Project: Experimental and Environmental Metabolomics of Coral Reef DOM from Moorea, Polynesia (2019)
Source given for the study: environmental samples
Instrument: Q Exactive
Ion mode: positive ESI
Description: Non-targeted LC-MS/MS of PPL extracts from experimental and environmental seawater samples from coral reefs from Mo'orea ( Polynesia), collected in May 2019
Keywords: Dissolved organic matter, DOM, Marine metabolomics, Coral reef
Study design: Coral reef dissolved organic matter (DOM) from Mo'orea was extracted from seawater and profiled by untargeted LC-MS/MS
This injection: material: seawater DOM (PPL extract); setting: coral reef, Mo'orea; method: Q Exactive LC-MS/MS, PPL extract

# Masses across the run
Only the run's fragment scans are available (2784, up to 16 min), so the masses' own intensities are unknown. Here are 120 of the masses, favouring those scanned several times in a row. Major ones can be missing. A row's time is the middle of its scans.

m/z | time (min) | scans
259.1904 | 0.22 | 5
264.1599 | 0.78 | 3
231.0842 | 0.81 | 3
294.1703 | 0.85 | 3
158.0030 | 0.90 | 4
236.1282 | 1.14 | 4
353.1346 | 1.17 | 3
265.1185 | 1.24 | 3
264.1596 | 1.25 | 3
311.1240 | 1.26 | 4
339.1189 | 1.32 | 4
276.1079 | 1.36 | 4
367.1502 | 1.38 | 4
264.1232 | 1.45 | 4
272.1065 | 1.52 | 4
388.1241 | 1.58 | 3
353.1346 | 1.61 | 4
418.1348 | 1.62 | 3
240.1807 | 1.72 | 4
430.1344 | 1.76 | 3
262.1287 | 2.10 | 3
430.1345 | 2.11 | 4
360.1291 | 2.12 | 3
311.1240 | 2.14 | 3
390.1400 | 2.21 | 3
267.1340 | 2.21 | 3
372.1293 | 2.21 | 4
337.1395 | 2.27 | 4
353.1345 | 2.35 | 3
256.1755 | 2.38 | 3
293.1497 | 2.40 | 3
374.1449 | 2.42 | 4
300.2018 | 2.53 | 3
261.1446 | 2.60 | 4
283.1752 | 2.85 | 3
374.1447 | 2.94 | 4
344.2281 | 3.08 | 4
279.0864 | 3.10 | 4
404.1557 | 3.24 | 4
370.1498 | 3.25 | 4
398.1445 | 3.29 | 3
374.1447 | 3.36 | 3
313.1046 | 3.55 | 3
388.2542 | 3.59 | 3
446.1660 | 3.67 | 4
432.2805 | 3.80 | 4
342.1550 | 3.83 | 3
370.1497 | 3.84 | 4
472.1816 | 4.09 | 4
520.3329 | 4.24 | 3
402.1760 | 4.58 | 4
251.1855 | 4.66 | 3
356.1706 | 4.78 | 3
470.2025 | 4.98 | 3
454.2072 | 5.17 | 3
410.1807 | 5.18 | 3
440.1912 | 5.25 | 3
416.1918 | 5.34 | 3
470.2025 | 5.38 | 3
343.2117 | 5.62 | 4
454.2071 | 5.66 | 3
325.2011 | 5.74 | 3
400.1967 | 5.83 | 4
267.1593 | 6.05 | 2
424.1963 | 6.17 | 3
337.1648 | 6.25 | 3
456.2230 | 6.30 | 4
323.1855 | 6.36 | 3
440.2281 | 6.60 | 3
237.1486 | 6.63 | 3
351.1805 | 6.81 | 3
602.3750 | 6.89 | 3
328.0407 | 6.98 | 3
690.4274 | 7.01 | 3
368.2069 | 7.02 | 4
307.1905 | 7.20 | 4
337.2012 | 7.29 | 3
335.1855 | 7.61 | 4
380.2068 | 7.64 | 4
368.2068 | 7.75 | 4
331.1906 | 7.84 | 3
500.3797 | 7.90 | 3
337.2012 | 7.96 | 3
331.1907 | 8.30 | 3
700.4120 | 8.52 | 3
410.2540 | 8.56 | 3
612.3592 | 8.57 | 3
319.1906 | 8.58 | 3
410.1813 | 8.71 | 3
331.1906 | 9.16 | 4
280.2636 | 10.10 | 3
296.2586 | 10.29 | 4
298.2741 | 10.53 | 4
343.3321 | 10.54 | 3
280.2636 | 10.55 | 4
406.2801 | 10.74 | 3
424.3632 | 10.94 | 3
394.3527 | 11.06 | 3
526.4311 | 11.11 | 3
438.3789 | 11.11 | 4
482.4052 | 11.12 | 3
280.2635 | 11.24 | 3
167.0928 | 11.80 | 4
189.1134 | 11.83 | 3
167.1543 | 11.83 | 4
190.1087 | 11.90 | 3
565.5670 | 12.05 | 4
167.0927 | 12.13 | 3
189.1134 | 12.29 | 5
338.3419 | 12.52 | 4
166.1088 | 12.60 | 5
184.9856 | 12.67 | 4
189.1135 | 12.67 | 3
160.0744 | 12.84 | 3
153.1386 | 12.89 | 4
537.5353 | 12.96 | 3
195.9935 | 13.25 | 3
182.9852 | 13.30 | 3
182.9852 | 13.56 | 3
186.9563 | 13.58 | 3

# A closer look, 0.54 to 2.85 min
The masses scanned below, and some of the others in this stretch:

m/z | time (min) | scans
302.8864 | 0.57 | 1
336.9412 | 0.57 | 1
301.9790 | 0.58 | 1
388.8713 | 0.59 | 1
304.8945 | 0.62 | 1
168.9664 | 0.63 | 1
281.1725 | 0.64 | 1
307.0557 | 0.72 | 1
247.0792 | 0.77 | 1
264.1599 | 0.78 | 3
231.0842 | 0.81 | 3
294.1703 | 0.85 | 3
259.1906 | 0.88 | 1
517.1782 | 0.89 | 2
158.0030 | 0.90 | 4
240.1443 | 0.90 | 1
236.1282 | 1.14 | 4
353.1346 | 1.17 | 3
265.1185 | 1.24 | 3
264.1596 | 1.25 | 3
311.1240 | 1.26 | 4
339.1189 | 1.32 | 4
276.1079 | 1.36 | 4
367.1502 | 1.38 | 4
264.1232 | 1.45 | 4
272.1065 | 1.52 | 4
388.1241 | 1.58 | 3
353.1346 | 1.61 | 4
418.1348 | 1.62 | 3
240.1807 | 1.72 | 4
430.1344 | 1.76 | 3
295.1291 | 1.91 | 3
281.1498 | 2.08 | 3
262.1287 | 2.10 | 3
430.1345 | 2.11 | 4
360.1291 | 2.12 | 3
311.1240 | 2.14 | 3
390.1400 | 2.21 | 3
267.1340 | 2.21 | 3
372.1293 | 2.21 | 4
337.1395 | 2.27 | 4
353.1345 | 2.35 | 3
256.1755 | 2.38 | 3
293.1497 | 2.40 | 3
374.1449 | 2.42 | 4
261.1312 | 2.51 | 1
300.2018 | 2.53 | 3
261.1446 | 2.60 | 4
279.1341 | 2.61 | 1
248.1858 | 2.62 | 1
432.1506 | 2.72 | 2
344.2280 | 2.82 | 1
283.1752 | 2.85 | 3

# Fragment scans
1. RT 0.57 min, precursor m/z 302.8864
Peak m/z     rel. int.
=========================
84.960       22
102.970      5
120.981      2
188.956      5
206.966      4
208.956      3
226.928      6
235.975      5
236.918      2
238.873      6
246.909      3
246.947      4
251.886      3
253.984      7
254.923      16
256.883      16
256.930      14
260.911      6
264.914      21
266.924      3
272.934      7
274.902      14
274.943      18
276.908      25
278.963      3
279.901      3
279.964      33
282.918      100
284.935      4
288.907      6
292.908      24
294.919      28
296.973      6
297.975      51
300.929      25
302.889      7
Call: Likely inorganic or metal-containing ion.

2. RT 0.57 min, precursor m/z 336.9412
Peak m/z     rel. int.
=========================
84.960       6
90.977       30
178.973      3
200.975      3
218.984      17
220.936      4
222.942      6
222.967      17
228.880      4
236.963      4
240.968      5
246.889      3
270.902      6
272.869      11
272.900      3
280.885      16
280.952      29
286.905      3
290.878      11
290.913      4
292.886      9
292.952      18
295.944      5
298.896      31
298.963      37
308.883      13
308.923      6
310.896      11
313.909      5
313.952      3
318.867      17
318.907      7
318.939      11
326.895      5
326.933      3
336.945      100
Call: Likely inorganic or metal-containing ion.

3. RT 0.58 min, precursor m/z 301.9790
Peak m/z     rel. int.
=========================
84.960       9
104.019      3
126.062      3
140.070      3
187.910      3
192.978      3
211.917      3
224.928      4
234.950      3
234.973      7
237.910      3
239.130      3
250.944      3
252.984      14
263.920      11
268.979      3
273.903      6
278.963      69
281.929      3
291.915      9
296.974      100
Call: Likely inorganic or metal-containing ion.

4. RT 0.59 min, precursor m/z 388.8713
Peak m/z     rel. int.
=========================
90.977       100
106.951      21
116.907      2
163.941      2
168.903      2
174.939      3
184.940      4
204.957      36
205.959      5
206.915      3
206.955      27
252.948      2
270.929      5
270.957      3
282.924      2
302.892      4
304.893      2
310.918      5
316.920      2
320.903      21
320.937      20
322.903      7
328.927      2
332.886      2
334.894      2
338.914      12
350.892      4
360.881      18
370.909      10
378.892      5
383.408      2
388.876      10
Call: Likely inorganic or metal-containing ion.

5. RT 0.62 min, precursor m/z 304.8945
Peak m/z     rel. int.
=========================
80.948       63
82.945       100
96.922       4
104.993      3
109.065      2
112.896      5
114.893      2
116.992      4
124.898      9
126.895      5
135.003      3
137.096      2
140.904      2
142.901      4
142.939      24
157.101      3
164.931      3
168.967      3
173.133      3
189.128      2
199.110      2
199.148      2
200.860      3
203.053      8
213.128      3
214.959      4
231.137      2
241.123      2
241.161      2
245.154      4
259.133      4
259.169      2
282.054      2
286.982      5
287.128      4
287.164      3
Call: Likely inorganic or metal-containing ion. A better scan would help confirm this.

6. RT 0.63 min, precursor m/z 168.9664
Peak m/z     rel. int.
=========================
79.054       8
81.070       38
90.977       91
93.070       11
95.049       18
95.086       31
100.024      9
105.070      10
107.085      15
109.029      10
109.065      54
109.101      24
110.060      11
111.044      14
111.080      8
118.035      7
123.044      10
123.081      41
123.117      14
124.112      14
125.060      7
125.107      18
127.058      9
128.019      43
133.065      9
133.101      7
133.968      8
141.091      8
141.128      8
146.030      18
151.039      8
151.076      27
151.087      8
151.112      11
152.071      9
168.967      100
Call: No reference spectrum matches. No formula scored well.

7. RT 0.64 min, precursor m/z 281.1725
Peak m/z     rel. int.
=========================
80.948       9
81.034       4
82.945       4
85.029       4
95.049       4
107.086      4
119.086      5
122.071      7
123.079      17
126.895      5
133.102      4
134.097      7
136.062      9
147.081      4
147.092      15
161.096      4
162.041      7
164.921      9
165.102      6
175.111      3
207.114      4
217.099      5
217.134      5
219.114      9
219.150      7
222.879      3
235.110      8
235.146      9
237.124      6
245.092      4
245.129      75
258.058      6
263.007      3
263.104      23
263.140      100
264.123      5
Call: Ion formula probably C14H26NaO4+. This spectrum alone may not be enough to confirm it.

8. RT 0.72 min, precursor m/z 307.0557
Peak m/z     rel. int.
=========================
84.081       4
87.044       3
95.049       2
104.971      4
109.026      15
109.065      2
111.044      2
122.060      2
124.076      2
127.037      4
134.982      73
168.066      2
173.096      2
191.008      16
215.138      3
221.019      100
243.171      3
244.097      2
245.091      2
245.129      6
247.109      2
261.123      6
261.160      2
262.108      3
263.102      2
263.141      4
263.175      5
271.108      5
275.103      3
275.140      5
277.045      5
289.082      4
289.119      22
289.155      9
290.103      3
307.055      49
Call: C9H17NaO8P+; most likely C9H17O8P as [M+Na]+. No structure assigned.
Assigned peaks:
- 109.026 C4H6NaO2+
- 127.037 C4H8NaO3+
- 134.982 CH5NaO4P+
- 191.008 C4H9NaO5P+
- 221.019 C5H11NaO6P+ (loss of C4H6O2)
- 277.045 C8H15NaO7P+ (loss of CH2O)
- 307.055 precursor

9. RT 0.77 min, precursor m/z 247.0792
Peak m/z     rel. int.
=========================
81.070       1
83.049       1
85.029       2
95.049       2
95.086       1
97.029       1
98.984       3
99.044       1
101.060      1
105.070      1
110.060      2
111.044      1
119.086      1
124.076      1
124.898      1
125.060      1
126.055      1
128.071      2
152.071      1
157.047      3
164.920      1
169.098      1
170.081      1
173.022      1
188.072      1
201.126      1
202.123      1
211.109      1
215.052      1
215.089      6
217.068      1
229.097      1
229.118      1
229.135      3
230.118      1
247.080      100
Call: Ion formula probably C8H16NaO7+. A better scan would help confirm this.

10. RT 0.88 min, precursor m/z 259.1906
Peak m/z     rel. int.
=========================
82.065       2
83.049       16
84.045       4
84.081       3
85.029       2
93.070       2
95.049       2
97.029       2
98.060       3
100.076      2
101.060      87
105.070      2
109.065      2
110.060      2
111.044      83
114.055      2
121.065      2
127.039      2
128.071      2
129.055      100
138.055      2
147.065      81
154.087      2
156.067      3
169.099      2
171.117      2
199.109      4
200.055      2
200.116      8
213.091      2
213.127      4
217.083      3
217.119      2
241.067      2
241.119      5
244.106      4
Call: Likely Mono(2-ethylhexyl) adipate, CCCCC(CC)COC(=O)CCCCC(=O)O or a close isomer (C14H26O4, [M+H]+). Likely class: Fatty Acyls.
Assigned peaks:
- 83.049 C5H7O+
- 101.060 C5H9O2+
- 111.044 C6H7O2+
- 129.055 C6H9O3+
- 147.065 C6H11O4+
Ranked candidates for C14H26O4 [M+H]+:
- Mono(2-ethylhexyl) adipate, CCCCC(CC)COC(=O)CCCCC(=O)O: 0.19
- Diisobutyl adipate, CC(C)COC(=O)CCCCC(=O)OCC(C)C: 0.04
- not listed: 0.77

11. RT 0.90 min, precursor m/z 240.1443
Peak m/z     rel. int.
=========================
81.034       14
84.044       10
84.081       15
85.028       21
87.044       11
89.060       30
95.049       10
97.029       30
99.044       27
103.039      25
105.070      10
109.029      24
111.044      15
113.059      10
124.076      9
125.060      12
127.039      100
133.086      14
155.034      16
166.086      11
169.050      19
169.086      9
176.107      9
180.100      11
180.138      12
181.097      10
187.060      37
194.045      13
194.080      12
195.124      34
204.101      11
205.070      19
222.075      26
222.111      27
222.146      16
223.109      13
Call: Ion formula probably C9H22NO6+. This spectrum alone may not be enough to confirm it.
Assigned peaks:
- 81.034 C5H5O+
- 85.028 C4H5O2+
- 87.044 C4H7O2+
- 89.060 C4H9O2+
- 95.049 C6H7O+
- 97.029 C5H5O2+
- 99.044 C5H7O2+
- 103.039 C4H7O3+
- 105.070 C8H9+
- 109.029 C6H5O2+
- 111.044 C6H7O2+
- 113.059 C6H9O2+
- 125.060 C7H9O2+
- 127.039 C6H7O3+
- 133.086 C6H13O3+
- 169.086 C9H13O3+

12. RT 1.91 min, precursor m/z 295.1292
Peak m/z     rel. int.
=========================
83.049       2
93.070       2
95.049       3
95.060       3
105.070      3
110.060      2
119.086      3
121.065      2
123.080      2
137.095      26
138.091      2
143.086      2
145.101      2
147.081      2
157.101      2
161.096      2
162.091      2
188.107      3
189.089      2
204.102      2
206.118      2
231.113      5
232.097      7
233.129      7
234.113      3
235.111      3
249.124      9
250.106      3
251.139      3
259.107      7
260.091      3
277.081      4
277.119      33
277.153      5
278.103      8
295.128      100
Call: The ion is C14H19N2O5+.
Assigned peaks:
- 83.049 C5H7O+
- 93.070 C7H9+
- 95.049 C6H7O+
- 95.060 C5H7N2+
- 105.070 C8H9+
- 110.060 C6H8NO+
- 119.086 C9H11+
- 121.065 C8H9O+
- 123.080 C8H11O+
- 138.091 C8H12NO+
- 143.086 C11H11+
- 145.101 C11H13+
- 147.081 C10H11O+
- 157.101 C12H13+
- 161.096 C11H13O+
- 162.091 C10H12NO+
- 188.107 C12H14NO+
- 204.102 C12H14NO2+ (loss of C2H5NO3)
- 206.118 C12H16NO2+ (loss of C2H3NO3)
- 231.113 C13H15N2O2+ (loss of CH2O2 + H2O)
- 232.097 C13H14NO3+ (loss of CH5NO2)
- 233.129 C13H17N2O2+ (loss of CH2O3)
- 234.113 C13H16NO3+ (loss of CH3NO2)
- 249.124 C13H17N2O3+ (loss of CH2O2)
- 251.139 C13H19N2O3+ (loss of CO2)
- 259.107 C14H15N2O3+ (loss of 2 H2O)
- 277.119 C14H17N2O4+ (loss of H2O)
- 278.103 C14H16NO5+ (loss of NH3)
- 295.128 precursor

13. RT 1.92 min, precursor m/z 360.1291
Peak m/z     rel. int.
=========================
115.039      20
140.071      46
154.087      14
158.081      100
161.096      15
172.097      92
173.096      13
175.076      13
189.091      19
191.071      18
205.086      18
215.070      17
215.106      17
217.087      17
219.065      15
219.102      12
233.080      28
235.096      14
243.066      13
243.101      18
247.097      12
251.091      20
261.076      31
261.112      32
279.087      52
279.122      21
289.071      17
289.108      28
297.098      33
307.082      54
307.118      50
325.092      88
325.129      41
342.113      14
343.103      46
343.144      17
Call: The ion is C15H22NO9+.
Assigned peaks:
- 115.039 C5H7O3+
- 154.087 C8H12NO2+
- 158.081 C7H12NO3+
- 161.096 C11H13O+
- 172.097 C8H14NO3+
- 173.096 C12H13O+
- 175.076 C11H11O2+
- 189.091 C12H13O2+
- 191.071 C11H11O3+
- 205.086 C12H13O3+
- 215.070 C13H11O3+
- 217.087 C13H13O3+
- 219.065 C12H11O4+
- 219.102 C13H15O3+
- 233.080 C13H13O4+
- 235.096 C13H15O4+
- 243.066 C14H11O4+
- 247.097 C14H15O4+
- 251.091 C13H15O5+
- 261.076 C14H13O5+
- 279.087 C14H15O6+
- 289.071 C15H13O6+
- 297.098 C14H17O7+ (loss of CH5NO2)
- 307.082 C15H15O7+ (loss of 2 H2O + NH3)
- 325.092 C15H17O8+ (loss of H2O + NH3)
- 343.103 C15H19O9+ (loss of NH3)

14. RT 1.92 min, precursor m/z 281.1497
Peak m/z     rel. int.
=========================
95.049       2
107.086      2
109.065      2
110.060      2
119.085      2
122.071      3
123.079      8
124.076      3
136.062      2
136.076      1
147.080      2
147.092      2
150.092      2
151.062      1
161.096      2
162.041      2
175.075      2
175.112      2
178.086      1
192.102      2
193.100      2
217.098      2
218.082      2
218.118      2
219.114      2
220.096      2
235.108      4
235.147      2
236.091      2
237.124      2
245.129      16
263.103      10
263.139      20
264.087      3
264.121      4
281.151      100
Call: The ion is C14H21N2O4+.
Assigned peaks:
- 95.049 C6H7O+
- 107.086 C8H11+
- 109.065 C7H9O+
- 110.060 C6H8NO+
- 119.085 C9H11+
- 124.076 C7H10NO+
- 136.076 C8H10NO+
- 147.080 C10H11O+
- 147.092 C9H11N2+
- 150.092 C9H12NO+
- 161.096 C11H13O+
- 175.075 C11H11O2+
- 175.112 C12H15O+
- 178.086 C10H12NO2+
- 192.102 C11H14NO2+ (loss of C3H7NO2)
- 217.098 C12H13N2O2+
- 218.082 C12H12NO3+
- 218.118 C13H16NO2+ (loss of CH5NO2)
- 220.096 C12H14NO3+ (loss of C2H7NO)
- 235.108 C12H15N2O3+ (loss of C2H6O)
- 237.124 C12H17N2O3+ (loss of C2H4O)
- 245.129 C14H17N2O2+ (loss of 2 H2O)
- 263.139 C14H19N2O3+ (loss of H2O)
- 281.151 precursor

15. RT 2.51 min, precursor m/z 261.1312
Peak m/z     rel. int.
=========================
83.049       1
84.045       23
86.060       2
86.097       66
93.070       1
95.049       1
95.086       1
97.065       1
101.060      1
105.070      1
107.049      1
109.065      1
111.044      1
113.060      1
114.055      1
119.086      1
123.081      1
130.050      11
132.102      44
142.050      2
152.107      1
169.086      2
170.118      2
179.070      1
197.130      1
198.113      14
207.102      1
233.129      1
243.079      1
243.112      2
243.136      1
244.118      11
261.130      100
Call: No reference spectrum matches. No formula scored well. Small ions: 132.102 C6H14NO2+, 86.097 C5H12N+, 84.045 C4H6NO+.

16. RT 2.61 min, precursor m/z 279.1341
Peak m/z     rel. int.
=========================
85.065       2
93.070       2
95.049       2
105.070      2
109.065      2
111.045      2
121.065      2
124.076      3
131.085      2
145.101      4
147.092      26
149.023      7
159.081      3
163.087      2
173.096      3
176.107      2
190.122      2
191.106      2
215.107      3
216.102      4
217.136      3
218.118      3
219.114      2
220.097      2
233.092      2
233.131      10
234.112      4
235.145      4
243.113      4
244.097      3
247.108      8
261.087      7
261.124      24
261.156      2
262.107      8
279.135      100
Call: C14H19N2O4+; most likely C14H18N2O4 as [M+H]+. No structure assigned.
Assigned peaks:
- 85.065 C5H9O+
- 93.070 C7H9+
- 95.049 C6H7O+
- 105.070 C8H9+
- 109.065 C7H9O+
- 111.045 C6H7O2+
- 121.065 C8H9O+
- 124.076 C7H10NO+
- 131.085 C10H11+
- 145.101 C11H13+
- 147.092 C9H11N2+
- 149.023 C8H5O3+
- 159.081 C11H11O+
- 163.087 C9H11N2O+
- 173.096 C12H13O+
- 176.107 C11H14NO+
- 190.122 C12H16NO+ (loss of C2H3NO3)
- 216.102 C13H14NO2+ (loss of CH5NO2)
- 218.118 C13H16NO2+ (loss of CH3NO2)
- 219.114 C12H15N2O2+ (loss of C2H4O2)
- 220.097 C12H14NO3+ (loss of C2H5NO)
- 233.092 C12H13N2O3+ (loss of C2H6O)
- 234.112 C13H16NO3+ (loss of CH3NO)
- 235.145 C13H19N2O2+ (loss of CO2)
- 243.113 C14H15N2O2+ (loss of 2 H2O)
- 244.097 C14H14NO3+ (loss of H2O + NH3)
- 247.108 C13H15N2O3+ (loss of CH4O)
- 261.124 C14H17N2O3+ (loss of H2O)
- 262.107 C14H16NO4+ (loss of NH3)
- 279.135 precursor

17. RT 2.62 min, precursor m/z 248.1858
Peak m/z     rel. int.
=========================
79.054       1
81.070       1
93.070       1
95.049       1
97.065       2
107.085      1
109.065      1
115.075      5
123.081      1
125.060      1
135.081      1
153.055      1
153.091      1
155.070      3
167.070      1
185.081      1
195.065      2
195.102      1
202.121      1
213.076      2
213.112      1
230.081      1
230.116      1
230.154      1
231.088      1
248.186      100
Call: The ion is C12H26NO4+. A better scan would help confirm this.

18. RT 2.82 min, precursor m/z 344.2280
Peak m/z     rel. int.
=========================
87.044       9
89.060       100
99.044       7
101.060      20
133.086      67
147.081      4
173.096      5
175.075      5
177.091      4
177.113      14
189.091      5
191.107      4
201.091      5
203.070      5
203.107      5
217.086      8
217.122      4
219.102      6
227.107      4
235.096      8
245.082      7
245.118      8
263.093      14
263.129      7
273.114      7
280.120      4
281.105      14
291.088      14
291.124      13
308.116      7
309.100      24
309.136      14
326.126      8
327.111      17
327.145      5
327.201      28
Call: Likely heptaethylene glycol, OCCOCCOCCOCCOCCOCCOCCO or a close isomer (C14H30O8, [M+NH4]+).
Assigned peaks:
- 87.044 C4H7O2+
- 89.060 C4H9O2+
- 99.044 C5H7O2+
- 101.060 C5H9O2+
- 133.086 C6H13O3+
- 147.081 C10H11O+
- 173.096 C12H13O+
- 175.075 C11H11O2+
- 177.091 C11H13O2+
- 177.113 C8H17O4+
- 189.091 C12H13O2+
- 327.201 C14H31O8+ (loss of NH3)
Ranked candidates for C14H30O8 [M+NH4]+:
- heptaethylene glycol, OCCOCCOCCOCCOCCOCCOCCO: 0.14
- not listed: 0.86

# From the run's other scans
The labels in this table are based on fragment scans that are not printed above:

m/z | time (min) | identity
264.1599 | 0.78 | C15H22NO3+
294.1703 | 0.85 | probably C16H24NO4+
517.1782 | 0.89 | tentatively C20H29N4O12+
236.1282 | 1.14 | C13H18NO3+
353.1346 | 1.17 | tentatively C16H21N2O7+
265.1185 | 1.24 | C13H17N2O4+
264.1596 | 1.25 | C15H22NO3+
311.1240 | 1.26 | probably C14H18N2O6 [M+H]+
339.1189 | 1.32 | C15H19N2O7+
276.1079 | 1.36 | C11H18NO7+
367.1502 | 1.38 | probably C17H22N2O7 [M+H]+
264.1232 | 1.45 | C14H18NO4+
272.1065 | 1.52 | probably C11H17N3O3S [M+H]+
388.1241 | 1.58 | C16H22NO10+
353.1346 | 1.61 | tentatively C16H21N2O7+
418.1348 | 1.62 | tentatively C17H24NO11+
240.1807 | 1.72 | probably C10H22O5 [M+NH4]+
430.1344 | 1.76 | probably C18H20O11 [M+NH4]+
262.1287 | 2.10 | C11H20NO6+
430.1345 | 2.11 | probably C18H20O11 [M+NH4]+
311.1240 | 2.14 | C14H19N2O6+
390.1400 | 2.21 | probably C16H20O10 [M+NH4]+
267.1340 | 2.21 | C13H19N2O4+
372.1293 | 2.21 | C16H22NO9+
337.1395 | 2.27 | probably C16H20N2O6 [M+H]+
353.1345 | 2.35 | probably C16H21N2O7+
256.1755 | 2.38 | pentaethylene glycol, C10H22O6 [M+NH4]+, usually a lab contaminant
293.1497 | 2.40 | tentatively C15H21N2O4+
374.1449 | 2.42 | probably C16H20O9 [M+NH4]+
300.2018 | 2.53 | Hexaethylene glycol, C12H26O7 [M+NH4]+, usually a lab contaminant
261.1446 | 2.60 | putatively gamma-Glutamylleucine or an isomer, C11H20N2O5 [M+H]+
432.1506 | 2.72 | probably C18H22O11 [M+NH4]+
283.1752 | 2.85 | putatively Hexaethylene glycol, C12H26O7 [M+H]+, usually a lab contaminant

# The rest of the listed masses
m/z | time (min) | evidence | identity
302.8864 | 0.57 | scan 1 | probably an inorganic or metal-containing ion
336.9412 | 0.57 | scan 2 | probably an inorganic or metal-containing ion
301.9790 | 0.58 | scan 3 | probably an inorganic or metal-containing ion
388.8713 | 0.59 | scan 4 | probably an inorganic or metal-containing ion
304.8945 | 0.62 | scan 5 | probably an inorganic or metal-containing ion
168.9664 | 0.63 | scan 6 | not assigned
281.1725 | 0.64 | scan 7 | tentatively C14H26NaO4+
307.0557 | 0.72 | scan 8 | probably C9H17O8P [M+Na]+
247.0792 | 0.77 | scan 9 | tentatively C8H16NaO7+
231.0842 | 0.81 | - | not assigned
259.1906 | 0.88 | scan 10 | likely Mono(2-ethylhexyl) adipate or an isomer, C14H26O4 [M+H]+, usually a lab contaminant
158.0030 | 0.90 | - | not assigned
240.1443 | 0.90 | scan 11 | tentatively C9H22NO6+
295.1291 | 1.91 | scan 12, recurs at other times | C14H19N2O5+ (perhaps background, or a peak's tail)
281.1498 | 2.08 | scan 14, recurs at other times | C14H21N2O4+ (perhaps background, or a peak's tail)
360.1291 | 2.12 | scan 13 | C15H22NO9+
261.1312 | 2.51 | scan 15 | not assigned
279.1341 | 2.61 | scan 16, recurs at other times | probably C14H18N2O4 [M+H]+ (perhaps background, or a peak's tail)
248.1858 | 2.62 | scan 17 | probably C12H26NO4+
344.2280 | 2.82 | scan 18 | likely heptaethylene glycol or an isomer, C14H30O8 [M+NH4]+, usually a lab contaminant